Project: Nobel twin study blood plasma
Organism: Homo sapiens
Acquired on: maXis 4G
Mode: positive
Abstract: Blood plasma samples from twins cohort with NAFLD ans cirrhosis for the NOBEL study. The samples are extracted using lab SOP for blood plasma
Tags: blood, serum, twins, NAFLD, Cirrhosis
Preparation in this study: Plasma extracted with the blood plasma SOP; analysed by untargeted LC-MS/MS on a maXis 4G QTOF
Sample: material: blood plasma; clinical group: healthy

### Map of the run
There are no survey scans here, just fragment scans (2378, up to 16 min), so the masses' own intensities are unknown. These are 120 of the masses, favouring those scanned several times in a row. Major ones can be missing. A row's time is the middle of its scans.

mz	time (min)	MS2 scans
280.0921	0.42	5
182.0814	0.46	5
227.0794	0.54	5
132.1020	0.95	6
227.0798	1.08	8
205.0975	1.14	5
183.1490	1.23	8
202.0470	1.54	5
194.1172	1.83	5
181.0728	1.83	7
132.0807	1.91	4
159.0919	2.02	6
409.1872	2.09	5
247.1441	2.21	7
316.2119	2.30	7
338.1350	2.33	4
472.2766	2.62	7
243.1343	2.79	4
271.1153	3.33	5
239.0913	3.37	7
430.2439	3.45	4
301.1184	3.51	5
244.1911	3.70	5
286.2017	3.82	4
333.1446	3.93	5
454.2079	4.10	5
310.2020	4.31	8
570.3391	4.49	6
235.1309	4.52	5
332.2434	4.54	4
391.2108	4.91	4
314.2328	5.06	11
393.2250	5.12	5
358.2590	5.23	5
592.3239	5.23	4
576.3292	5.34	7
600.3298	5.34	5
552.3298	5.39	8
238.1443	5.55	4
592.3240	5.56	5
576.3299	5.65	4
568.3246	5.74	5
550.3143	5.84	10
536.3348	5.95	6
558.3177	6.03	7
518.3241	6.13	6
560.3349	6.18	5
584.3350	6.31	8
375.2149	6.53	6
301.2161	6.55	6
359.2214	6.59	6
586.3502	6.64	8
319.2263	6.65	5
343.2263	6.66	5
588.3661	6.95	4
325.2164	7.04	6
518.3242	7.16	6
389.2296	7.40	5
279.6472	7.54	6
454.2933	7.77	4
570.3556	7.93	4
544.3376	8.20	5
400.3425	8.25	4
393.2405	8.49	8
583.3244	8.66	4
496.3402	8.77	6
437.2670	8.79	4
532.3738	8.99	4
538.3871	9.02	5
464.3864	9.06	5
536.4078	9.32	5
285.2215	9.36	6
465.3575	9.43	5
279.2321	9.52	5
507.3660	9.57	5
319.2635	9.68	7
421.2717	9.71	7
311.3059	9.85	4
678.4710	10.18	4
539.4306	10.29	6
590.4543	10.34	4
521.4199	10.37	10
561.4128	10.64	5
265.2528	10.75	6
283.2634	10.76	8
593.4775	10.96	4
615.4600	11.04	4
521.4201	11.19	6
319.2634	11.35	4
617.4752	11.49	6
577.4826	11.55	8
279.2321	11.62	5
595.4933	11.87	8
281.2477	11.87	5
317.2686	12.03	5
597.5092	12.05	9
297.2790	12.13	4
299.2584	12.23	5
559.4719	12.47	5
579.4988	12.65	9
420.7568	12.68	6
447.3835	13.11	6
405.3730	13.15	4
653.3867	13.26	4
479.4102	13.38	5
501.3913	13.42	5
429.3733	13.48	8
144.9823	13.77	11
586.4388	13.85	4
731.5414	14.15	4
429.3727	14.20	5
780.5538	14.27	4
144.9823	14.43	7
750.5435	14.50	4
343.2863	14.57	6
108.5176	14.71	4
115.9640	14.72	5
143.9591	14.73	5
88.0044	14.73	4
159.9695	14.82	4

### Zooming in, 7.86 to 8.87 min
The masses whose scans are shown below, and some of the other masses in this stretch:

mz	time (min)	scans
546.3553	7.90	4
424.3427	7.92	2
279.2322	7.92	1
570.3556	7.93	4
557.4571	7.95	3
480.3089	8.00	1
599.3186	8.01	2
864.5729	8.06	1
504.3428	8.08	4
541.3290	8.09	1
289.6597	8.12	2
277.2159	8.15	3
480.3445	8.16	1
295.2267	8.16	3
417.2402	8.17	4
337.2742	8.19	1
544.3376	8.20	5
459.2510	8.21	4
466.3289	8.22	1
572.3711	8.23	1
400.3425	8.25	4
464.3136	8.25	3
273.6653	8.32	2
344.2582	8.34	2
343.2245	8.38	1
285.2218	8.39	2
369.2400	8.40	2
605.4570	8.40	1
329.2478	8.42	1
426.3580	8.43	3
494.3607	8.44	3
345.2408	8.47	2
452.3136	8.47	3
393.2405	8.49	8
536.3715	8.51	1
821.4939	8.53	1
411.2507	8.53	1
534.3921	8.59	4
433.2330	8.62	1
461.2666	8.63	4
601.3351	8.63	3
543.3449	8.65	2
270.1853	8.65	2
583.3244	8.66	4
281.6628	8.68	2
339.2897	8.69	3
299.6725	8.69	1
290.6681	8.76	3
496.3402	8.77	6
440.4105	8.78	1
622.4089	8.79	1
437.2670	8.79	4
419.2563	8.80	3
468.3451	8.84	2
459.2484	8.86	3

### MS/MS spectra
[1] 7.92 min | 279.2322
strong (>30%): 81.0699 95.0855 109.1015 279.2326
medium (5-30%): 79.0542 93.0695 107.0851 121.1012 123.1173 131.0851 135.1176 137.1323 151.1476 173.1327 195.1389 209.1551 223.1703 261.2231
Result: Likely the lipid FA 18:3 (C18H30O2, [M+H]+).
Assigned peaks:
79.0542 = C6H7+
81.0699 = C6H9+ loss of C12H22O2
93.0695 = C7H9+ loss of C11H22O2
95.0855 = C7H11+ loss of C11H20O2
107.0851 = C8H11+ loss of C10H20O2
109.1015 = C8H13+ loss of C10H18O2
121.1012 = C9H13+ loss of C9H18O2
123.1173 = C9H15+ loss of C9H16O2
131.0851 = C10H11+
135.1176 = C10H15+ loss of C8H16O2
137.1323 = C10H17+ loss of C8H14O2
151.1476 = C11H19+ loss of C7H12O2
195.1389 = C12H19O2+ loss of C6H12
223.1703 = C14H23O2+ loss of C4H8
279.2326 = C18H31O2+ precursor

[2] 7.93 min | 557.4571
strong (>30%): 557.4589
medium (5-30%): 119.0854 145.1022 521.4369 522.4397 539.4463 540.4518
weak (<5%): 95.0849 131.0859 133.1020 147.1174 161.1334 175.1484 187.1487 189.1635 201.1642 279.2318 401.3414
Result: Elutes with scan 1, and together they fit one molecule, C18H30O2, as [M+H]+ there and [2M+H]+ here. So this ion is probably C36H61O4+.
Assigned peaks:
95.0849 = C7H11+
119.0854 = C9H11+
131.0859 = C10H11+
133.1020 = C10H13+
145.1022 = C11H13+
147.1174 = C11H15+
161.1334 = C12H17+
175.1484 = C13H19+
187.1487 = C14H19+
189.1635 = C14H21+
201.1642 = C15H21+
279.2318 = C18H31O2+
401.3414 = C27H45O2+ loss of C9H16O2
521.4369 = C36H57O2+ loss of 2 H2O
539.4463 = C36H59O3+ loss of H2O
557.4589 = C36H61O4+ precursor

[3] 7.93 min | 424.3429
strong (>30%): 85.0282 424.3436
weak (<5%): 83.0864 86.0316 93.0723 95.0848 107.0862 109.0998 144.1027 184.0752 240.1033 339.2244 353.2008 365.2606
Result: Ion formula C25H46NO4+; adduct and structure open.
Assigned peaks:
85.0282 = C4H5O2+
144.1027 = C7H14NO2+
424.3436 = C25H46NO4+ precursor

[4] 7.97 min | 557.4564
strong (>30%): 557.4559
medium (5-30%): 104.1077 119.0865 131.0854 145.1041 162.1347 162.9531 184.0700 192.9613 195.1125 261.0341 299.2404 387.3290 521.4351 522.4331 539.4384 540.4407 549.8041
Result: Appears at about the same time as scan 1, and the two masses fit one molecule, C18H30O2, as [M+H]+ there and [2M+H]+ here. Without that clue: Losses from the precursor: 2 H2O to 521.4351. Low-mass fragments fit 131.0854 C10H11+.

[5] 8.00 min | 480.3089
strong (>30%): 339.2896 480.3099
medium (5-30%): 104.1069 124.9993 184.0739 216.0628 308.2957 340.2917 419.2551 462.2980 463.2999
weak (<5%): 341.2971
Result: Ion formula C23H47NO7P+; adduct and structure open. Likely class: Glycerophospholipids.
Assigned peaks:
104.1069 = C5H14NO+
124.9993 = C2H6O4P+
184.0739 = C5H15NO4P+
216.0628 = C5H15NO6P+
308.2957 = C20H38NO+ loss of C3H9O6P
339.2896 = C21H39O3+ loss of C2H8NO4P
419.2551 = C21H40O6P+ loss of C2H7NO
462.2980 = C23H45NO6P+ loss of H2O
480.3099 = C23H47NO7P+ precursor

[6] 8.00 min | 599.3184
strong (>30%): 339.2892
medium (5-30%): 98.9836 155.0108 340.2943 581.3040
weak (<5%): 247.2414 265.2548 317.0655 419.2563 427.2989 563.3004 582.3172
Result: C27H52O12P+; most likely C27H51O12P as [M+H]+. No structure assigned.
Assigned peaks:
98.9836 = H4O4P+
155.0108 = C3H8O5P+
339.2892 = C21H39O3+
419.2563 = C21H40O6P+ loss of C6H12O6

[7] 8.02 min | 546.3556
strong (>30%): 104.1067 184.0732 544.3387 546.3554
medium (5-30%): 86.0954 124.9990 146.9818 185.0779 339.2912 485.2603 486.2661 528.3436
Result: Tentatively the lipid LPC 20:3 (C28H52NO7P, [M+H]+).
Assigned peaks:
104.1067 = C5H14NO+
124.9990 = C2H6O4P+
184.0732 = C5H15NO4P+
528.3436 = C28H51NO6P+ loss of H2O
546.3554 = C28H53NO7P+ precursor

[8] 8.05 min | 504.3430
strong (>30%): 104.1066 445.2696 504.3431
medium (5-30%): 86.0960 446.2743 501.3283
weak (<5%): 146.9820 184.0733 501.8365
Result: Tentatively the lipid LPC O-16:0 (C24H52NO6P, [M+Na]+).
Assigned peaks:
86.0960 = C5H12N+
104.1066 = C5H14NO+
146.9820 = C2H5NaO4P+
445.2696 = C21H43NaO6P+ loss of C3H9N
504.3431 = C24H52NNaO6P+ precursor

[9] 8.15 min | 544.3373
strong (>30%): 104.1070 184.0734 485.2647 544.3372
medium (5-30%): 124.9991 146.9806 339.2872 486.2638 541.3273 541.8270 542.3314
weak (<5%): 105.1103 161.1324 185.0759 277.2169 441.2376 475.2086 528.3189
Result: C26H52NNaO7P+; most likely C26H52NO7P as [M+Na]+. No structure assigned.
Assigned peaks:
104.1070 = C5H14NO+
161.1324 = C12H17+
277.2169 = C18H29O2+
339.2872 = C19H40NaO3+
441.2376 = C21H39NaO6P+ loss of C5H13NO
485.2647 = C23H43NaO7P+ loss of C3H9N
544.3372 = C26H52NNaO7P+ precursor

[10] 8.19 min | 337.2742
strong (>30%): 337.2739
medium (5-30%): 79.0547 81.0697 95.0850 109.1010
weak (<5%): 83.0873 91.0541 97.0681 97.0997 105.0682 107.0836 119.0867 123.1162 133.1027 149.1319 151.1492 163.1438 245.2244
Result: Ion formula C21H37O3+; adduct and structure open.

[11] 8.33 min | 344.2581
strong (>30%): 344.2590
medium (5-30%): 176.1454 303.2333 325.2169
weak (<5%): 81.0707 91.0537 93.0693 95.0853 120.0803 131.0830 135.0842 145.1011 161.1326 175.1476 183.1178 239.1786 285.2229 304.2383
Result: Ion formula probably C22H34NO2+. This ion alone may not settle the call.

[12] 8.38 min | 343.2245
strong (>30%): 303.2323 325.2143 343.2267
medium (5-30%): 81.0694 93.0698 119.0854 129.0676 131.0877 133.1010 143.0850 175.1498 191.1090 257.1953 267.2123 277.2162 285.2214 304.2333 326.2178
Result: C20H32NaO3+; most likely C20H32O3 as [M+Na]+. No structure assigned.
Assigned peaks:
81.0694 = C6H9+
93.0698 = C7H9+
119.0854 = C9H11+
133.1010 = C10H13+
143.0850 = C11H11+
277.2162 = C18H29O2+ loss of C2H3NaO
285.2214 = C20H29O+
303.2323 = C20H31O2+ loss of HNaO
325.2143 = C20H30NaO2+ loss of H2O
343.2267 = C20H32NaO3+ precursor

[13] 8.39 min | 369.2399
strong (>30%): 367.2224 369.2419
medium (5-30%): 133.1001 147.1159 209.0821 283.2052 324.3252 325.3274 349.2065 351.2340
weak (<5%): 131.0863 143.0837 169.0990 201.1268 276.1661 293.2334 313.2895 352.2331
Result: Ion formula probably C22H34NaO3+. This ion alone may not settle the call.

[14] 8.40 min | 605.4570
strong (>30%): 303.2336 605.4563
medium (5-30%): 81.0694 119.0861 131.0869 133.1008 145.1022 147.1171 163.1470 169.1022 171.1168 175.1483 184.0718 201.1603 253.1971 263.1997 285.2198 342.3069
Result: Ion formula C40H61O4+; adduct and structure open.

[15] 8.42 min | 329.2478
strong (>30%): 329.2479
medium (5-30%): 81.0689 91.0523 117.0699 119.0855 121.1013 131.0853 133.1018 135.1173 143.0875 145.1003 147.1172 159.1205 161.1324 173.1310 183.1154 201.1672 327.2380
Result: Ion formula C22H33O2+; adduct and structure open. This scan alone may not settle the call.

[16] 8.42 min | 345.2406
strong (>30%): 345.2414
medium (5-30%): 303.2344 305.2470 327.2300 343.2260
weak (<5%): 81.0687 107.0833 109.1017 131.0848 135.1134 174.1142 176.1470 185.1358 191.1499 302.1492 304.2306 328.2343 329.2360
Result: Ion formula probably C20H34NaO3+.

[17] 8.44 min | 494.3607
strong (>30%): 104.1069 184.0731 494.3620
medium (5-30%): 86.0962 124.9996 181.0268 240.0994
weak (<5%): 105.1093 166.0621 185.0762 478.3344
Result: C25H53NO6P+; most likely C25H52NO6P as [M+H]+. No structure assigned.
Assigned peaks:
86.0962 = C5H12N+
104.1069 = C5H14NO+
124.9996 = C2H6O4P+
166.0621 = C5H13NO3P+
181.0268 = C5H10O5P+
184.0731 = C5H15NO4P+
240.0994 = C8H19NO5P+
494.3620 = C25H53NO6P+ precursor

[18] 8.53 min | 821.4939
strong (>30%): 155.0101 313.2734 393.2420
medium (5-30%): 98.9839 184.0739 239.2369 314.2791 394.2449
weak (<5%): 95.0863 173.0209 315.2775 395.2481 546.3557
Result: Ion formula probably C38H79O14P2+.
Assigned peaks:
98.9839 = H4O4P+
155.0101 = C3H8O5P+
173.0209 = C3H10O6P+
239.2369 = C16H31O+
313.2734 = C19H37O3+
393.2420 = C26H33O3+

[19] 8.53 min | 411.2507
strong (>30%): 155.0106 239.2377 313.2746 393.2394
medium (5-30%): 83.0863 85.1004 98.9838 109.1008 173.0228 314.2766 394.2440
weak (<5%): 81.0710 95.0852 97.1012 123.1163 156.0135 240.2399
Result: Likely the lipid LPA 16:0 (C19H39O7P, [M+H]+).
Assigned peaks:
83.0863 = C6H11+
85.1004 = C6H13+
95.0852 = C7H11+
98.9838 = H4O4P+
109.1008 = C8H13+
155.0106 = C3H8O5P+
239.2377 = C16H31O+ loss of C3H9O6P
313.2746 = C19H37O3+ loss of H3PO4
393.2394 = C19H38O6P+ loss of H2O

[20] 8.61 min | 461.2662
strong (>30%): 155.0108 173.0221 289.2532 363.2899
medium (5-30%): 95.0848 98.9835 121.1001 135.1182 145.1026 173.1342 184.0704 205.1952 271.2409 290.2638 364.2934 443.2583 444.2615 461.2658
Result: C23H42O7P+; most likely C23H41O7P as [M+H]+. No structure assigned. Likely class: Glycerophospholipids.
Assigned peaks:
95.0848 = C7H11+
98.9835 = H4O4P+
155.0108 = C3H8O5P+
173.0221 = C3H10O6P+
205.1952 = C15H25+
289.2532 = C20H33O+ loss of C3H9O6P
363.2899 = C23H39O3+ loss of H3PO4
461.2658 = C23H42O7P+ precursor

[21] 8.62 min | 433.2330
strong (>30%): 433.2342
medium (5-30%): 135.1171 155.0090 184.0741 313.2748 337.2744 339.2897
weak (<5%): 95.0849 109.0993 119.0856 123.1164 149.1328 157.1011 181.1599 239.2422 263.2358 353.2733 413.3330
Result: Low-mass fragments fit 157.1011 C12H13+, 149.1328 C11H17+, 135.1171 C10H15+, 123.1164 C9H15+, 119.0856 C9H11+.

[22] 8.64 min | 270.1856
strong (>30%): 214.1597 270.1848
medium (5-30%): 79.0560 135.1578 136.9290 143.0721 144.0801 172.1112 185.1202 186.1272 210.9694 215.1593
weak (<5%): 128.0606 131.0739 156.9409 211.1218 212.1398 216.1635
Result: Ion formula C18H24NO+; adduct and structure open. This scan alone may not settle the call.
Assigned peaks:
144.0801 = C10H10N+ loss of C8H14O
172.1112 = C12H14N+ loss of C6H10O
186.1272 = C13H16N+ loss of C5H8O
214.1597 = C15H20N+ loss of C3H4O
270.1848 = C18H24NO+ precursor

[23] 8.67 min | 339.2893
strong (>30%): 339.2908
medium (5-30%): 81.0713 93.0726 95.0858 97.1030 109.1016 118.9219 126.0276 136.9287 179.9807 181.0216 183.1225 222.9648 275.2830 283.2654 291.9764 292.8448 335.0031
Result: Ion formula C21H39O3+; adduct and structure open.

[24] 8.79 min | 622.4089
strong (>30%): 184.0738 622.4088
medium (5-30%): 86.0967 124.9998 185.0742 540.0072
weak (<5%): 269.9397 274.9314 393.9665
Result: Tentatively the lipid PC 23:1;O (C31H60NO9P, [M+H]+). This scan alone may not settle the call.
Assigned peaks:
86.0967 = C5H12N+
124.9998 = C2H6O4P+
184.0738 = C5H15NO4P+
622.4088 = C31H61NO9P+ precursor

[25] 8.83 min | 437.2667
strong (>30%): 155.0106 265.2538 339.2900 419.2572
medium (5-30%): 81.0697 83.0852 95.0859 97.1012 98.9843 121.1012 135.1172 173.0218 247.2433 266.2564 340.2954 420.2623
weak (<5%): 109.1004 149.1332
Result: C21H42O7P+; most likely C21H41O7P as [M+H]+. No structure assigned.
Assigned peaks:
81.0697 = C6H9+
83.0852 = C6H11+
95.0859 = C7H11+
97.1012 = C7H13+
98.9843 = H4O4P+
109.1004 = C8H13+
121.1012 = C9H13+
135.1172 = C10H15+
149.1332 = C11H17+
155.0106 = C3H8O5P+
173.0218 = C3H10O6P+
339.2900 = C21H39O3+ loss of H3PO4
419.2572 = C21H40O6P+ loss of H2O

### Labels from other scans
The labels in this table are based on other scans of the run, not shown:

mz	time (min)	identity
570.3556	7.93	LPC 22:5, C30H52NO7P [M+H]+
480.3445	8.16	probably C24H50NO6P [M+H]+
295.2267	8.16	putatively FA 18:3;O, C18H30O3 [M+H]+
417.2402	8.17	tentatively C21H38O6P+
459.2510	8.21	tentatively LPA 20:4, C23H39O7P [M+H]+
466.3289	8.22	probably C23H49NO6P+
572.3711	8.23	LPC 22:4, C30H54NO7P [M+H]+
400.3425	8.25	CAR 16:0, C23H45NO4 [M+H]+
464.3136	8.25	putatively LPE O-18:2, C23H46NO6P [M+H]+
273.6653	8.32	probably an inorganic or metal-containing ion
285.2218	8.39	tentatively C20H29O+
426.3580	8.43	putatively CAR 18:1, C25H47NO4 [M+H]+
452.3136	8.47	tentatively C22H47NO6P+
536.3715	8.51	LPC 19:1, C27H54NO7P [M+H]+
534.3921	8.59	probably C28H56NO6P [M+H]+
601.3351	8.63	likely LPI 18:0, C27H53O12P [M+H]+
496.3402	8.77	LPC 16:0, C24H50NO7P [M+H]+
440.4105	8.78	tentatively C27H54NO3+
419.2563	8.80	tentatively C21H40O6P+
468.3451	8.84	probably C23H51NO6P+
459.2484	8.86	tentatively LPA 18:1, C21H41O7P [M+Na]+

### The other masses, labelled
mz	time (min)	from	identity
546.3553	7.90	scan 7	tentatively LPC 20:3, C28H52NO7P [M+H]+
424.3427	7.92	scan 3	C25H46NO4+
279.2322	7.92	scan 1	likely FA 18:3, C18H30O2 [M+H]+
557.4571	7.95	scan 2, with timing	probably [2M+H]+ of the molecule that gives 279.2322 (likely FA 18:3)
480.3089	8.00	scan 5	C23H47NO7P+
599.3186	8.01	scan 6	probably C27H51O12P [M+H]+
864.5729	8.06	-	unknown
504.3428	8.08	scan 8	tentatively LPC O-16:0, C24H52NO6P [M+Na]+
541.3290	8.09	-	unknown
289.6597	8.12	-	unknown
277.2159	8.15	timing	probably [M+H-H2O]+ of the molecule that gives 295.2267 (putatively FA 18:3;O)
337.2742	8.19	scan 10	probably C21H37O3+
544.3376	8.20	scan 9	probably C26H52NO7P [M+Na]+
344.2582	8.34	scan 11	tentatively C22H34NO2+
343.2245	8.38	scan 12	probably C20H32O3 [M+Na]+
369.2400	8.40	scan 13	tentatively C22H34NaO3+
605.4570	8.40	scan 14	probably C40H61O4+
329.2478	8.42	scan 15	probably C22H33O2+
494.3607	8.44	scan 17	probably C25H52NO6P [M+H]+
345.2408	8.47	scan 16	tentatively C20H34NaO3+
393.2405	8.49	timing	probably [M+H-H2O]+ of the molecule that gives 411.2507 (likely LPA 16:0)
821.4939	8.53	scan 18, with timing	probably [2M+H]+ of the molecule that gives 411.2507 (likely LPA 16:0)
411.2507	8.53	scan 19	likely LPA 16:0, C19H39O7P [M+H]+
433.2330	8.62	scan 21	unknown
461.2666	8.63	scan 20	probably C23H41O7P [M+H]+
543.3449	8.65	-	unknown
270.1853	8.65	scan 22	probably C18H24NO+
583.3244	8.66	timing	probably [M+H-H2O]+ of the molecule that gives 601.3351 (likely LPI 18:0)
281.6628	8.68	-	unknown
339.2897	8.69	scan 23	probably C21H39O3+
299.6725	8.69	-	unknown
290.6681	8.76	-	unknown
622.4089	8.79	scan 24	tentatively PC 23:1;O, C31H60NO9P [M+H]+
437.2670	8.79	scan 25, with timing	probably [M+H]+ of the molecule that gives 459.2484 (tentatively LPA 18:1)

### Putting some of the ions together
- At 7.92 min, 2 masses probably come from one molecule, likely FA 18:3 (C18H30O2): 279.2322 [M+H]+ and 557.4571 [2M+H]+.
- At 8.16 min, 2 masses probably come from one molecule, putatively FA 18:3;O (C18H30O3): 295.2267 [M+H]+ and 277.2159 [M+H-H2O]+.
- At 8.53 min, 3 masses probably come from one molecule, likely LPA 16:0 (C19H39O7P): 411.2507 [M+H]+, 393.2405 [M+H-H2O]+ and 821.4939 [2M+H]+.
- At 8.63 min, 2 masses probably come from one molecule, likely LPI 18:0 (C27H53O12P): 601.3351 [M+H]+ and 583.3244 [M+H-H2O]+.
- At 8.86 min, 2 masses probably come from one molecule, tentatively LPA 18:1 (C21H41O7P): 459.2484 [M+Na]+ and 437.2670 [M+H]+.